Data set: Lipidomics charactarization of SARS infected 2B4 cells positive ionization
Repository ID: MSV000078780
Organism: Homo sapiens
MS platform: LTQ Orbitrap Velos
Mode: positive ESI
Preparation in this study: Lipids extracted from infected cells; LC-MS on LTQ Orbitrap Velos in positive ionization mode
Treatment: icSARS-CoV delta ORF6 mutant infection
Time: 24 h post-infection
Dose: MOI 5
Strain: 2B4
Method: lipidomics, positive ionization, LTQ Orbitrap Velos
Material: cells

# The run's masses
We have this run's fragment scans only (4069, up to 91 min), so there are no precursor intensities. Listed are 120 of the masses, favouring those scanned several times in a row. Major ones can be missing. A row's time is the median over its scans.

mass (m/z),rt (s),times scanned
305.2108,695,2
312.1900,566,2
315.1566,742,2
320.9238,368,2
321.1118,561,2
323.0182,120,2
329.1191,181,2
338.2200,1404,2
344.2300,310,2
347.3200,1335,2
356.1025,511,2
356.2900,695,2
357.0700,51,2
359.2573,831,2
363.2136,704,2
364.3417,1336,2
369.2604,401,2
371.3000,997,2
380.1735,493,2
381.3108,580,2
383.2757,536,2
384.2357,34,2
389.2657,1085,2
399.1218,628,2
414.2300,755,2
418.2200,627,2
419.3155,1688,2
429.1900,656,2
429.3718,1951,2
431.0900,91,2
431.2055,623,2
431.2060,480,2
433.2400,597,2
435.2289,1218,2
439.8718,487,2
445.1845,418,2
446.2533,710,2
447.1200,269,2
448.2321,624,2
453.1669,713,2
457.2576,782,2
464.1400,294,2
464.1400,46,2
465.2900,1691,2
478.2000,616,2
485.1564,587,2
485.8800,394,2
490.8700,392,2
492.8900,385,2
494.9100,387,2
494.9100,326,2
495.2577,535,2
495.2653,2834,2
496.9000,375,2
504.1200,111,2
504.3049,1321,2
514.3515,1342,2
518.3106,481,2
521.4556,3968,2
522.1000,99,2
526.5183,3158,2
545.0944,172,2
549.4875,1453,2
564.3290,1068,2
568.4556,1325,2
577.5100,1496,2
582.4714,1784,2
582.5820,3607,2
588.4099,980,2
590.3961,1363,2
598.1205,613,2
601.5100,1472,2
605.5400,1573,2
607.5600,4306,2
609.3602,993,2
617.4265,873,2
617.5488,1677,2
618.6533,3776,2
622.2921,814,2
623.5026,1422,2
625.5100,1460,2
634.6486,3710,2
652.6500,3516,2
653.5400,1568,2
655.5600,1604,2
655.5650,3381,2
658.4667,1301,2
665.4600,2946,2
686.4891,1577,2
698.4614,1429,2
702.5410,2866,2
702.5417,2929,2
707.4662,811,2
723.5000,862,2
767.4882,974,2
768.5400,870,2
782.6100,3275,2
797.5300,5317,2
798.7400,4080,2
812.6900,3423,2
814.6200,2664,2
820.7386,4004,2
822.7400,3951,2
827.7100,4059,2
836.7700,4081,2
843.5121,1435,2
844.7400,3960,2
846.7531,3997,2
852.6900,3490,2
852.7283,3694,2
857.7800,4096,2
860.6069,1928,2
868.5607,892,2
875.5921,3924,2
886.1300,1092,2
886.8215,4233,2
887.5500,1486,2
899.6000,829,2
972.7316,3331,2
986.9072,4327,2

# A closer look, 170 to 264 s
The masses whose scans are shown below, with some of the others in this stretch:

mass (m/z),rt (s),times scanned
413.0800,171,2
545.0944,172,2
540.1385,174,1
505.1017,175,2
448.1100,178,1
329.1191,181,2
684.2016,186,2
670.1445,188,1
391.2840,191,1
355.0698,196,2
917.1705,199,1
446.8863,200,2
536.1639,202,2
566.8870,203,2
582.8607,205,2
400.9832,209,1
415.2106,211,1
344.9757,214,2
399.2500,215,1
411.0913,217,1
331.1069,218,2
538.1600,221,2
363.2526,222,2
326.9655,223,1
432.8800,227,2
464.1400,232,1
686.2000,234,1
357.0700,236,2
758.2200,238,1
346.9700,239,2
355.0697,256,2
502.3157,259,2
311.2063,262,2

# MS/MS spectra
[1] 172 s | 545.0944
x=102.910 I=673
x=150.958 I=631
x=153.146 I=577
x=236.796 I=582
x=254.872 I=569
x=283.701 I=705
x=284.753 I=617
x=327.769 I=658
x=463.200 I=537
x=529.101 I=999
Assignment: Likely inorganic or metal-containing ion.

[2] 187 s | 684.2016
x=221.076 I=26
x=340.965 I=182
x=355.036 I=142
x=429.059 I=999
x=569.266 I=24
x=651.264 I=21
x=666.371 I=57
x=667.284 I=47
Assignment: Likely siloxane background ion. This scan alone may not settle the call.

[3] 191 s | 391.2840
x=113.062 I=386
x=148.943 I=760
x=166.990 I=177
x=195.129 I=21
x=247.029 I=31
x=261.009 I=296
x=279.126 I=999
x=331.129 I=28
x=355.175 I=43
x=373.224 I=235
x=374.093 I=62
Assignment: Best ion formula, uncertain: C24H39O4+. This scan alone may not settle the call. Some main peaks are unassigned, so the spectrum may be mixed.

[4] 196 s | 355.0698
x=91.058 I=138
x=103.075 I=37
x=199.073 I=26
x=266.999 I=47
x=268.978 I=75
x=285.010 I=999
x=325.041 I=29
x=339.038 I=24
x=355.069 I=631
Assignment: Likely siloxane background ion.

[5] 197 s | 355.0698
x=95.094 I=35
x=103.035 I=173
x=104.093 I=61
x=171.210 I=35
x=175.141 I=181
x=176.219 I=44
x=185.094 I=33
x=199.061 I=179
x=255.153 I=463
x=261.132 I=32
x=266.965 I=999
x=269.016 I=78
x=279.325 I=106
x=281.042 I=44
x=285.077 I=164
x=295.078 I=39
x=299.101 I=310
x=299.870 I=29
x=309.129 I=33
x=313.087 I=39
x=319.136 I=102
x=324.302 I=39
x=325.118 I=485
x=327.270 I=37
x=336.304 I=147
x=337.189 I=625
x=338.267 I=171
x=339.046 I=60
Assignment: Likely siloxane background ion. This scan alone may not settle the call.

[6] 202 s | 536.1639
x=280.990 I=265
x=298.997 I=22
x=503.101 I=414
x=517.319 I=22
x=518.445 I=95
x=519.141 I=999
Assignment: Likely siloxane background ion. This scan alone may not settle the call.

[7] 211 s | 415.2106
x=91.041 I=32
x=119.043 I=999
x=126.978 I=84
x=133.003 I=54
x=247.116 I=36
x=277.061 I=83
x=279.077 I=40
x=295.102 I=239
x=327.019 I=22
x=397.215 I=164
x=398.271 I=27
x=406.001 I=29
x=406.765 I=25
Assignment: Best ion formula, uncertain: C24H31O6+. This scan alone may not settle the call. Some main peaks are unassigned, so the spectrum may be mixed.

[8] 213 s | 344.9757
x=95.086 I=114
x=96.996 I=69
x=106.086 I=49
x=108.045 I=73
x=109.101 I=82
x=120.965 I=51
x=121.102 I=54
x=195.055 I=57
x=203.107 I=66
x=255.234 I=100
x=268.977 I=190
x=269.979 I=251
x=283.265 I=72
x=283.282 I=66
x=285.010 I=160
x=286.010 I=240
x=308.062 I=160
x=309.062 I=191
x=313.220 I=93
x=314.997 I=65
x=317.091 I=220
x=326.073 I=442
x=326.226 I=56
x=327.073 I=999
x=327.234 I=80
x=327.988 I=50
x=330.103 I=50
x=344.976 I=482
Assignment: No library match. No confident formula. Fragments with one fitting formula: 109.101 C8H13+, 108.045 C6H6NO+, 95.086 C7H11+.

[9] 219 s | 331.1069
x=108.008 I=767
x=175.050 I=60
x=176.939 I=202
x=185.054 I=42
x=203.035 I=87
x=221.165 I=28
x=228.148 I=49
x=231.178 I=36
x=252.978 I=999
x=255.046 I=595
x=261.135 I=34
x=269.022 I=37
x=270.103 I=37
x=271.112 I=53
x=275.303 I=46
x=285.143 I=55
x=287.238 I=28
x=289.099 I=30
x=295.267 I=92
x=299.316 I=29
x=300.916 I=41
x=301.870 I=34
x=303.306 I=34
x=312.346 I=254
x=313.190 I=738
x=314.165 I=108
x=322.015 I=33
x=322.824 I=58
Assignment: Best ion formula, uncertain: C20H15N2O3+. This scan alone may not settle the call. Some main peaks are unassigned, so the spectrum may be mixed.

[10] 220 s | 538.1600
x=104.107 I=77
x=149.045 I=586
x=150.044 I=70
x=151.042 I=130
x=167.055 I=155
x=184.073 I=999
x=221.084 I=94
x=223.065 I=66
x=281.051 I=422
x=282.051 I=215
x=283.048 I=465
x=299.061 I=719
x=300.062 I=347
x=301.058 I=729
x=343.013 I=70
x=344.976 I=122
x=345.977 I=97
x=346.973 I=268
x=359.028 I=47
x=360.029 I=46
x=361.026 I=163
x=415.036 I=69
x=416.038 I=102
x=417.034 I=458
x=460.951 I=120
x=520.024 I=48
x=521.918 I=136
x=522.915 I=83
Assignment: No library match. No confident formula. Fragments with one fitting formula: 149.045 C5H9O5+, 104.107 C5H14NO+.

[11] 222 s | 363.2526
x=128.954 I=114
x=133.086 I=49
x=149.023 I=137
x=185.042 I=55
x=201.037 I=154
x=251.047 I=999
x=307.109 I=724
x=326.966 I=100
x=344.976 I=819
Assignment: Best ion formula, uncertain: C22H35O4+. Some main peaks are unassigned, so the spectrum may be mixed.

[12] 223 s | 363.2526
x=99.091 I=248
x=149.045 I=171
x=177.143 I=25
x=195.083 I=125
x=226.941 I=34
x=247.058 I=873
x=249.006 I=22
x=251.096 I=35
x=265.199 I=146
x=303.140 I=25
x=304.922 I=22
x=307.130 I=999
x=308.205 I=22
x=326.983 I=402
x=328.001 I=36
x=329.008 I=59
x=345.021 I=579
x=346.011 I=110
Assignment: Best ion formula, uncertain: C22H35O4+. This scan alone may not settle the call. Some main peaks are unassigned, so the spectrum may be mixed.

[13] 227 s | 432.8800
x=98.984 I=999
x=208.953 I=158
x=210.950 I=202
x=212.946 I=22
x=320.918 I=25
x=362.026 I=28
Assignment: Likely inorganic or metal-containing ion.

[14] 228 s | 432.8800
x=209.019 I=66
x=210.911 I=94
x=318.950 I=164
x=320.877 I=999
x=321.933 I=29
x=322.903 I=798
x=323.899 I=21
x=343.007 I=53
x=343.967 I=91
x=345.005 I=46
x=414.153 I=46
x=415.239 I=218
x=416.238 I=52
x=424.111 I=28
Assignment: Likely inorganic or metal-containing ion. This scan alone may not settle the call.

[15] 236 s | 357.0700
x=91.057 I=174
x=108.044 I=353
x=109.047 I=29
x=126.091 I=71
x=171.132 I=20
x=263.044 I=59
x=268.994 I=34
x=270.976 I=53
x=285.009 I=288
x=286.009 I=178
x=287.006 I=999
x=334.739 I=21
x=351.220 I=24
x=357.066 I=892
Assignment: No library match. Tentative formulas, best first: C18H14FN2O3S+, score 0.40. Fragments with one fitting formula: 126.091 C7H12NO+, 108.044 C6H6NO+.

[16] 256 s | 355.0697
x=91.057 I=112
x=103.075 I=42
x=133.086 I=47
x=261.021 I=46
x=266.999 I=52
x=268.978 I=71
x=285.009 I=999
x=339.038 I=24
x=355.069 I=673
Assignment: Likely siloxane background ion.

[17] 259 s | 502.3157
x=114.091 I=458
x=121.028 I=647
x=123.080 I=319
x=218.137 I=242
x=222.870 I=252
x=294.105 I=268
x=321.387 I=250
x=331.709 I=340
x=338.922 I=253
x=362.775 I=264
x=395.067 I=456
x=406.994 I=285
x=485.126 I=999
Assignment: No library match. No confident formula. Fragments with one fitting formula: 123.080 C8H11O+, 114.091 C6H12NO+.

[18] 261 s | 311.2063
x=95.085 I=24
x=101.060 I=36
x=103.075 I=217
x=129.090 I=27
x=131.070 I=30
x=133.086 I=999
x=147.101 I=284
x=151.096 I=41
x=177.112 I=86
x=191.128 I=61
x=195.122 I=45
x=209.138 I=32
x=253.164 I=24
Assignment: Ion C14H31O7+, likely [M+H]+ of C14H30O7; structure open. Class: Organooxygen compounds.
Ranked candidates for C14H30O7 [M+H]+: 0.24 COCCOCCOCCOCCOCCOCCOC; 0.06 OCCCOCCOCCOCCOCCOCCCO; 0.03 CC(O)COC(C)COCCOCCOCCOCCO (in silico); 0.03 CC(O)COCCOCCOCCOCCOCC(C)O (in silico); 0.64 not listed
Assigned peaks: 195.122 C8H19O5+; 191.128 C9H19O4+; 177.112 C8H17O4+; 151.096 C6H15O4+; 147.101 C7H15O3+; 133.086 C6H13O3+; 103.075 C5H11O2+

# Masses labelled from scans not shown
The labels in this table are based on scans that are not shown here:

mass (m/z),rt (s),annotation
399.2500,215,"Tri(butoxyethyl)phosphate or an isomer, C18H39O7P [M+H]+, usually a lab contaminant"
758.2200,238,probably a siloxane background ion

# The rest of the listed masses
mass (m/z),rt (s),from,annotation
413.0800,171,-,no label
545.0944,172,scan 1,probably an inorganic or metal-containing ion
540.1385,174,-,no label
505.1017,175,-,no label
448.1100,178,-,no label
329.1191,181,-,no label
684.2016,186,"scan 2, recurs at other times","probably a siloxane background ion (perhaps background, or a peak's tail)"
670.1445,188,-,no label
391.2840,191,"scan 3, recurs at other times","tentatively C24H39O4+ (the spectrum may be mixed) (perhaps background, or a peak's tail)"
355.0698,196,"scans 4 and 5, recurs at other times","probably a siloxane background ion (perhaps background, or a peak's tail)"
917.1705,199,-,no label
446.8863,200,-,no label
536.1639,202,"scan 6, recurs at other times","probably a siloxane background ion (perhaps background, or a peak's tail)"
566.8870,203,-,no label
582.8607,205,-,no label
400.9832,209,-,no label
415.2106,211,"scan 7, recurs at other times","tentatively C24H31O6+ (the spectrum may be mixed) (perhaps background, or a peak's tail)"
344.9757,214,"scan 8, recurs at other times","no label (perhaps background, or a peak's tail)"
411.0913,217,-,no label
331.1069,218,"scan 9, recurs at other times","tentatively C20H15N2O3+ (the spectrum may be mixed) (perhaps background, or a peak's tail)"
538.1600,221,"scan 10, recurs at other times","no label (perhaps background, or a peak's tail)"
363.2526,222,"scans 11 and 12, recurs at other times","tentatively C22H35O4+ (the spectrum may be mixed) (perhaps background, or a peak's tail)"
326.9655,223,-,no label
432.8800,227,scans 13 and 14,probably an inorganic or metal-containing ion
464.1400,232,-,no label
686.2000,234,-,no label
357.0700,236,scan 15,no label
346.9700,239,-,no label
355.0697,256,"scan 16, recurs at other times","probably a siloxane background ion (perhaps background, or a peak's tail)"
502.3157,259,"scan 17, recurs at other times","no label (perhaps background, or a peak's tail)"
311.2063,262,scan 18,probably C14H30O7 [M+H]+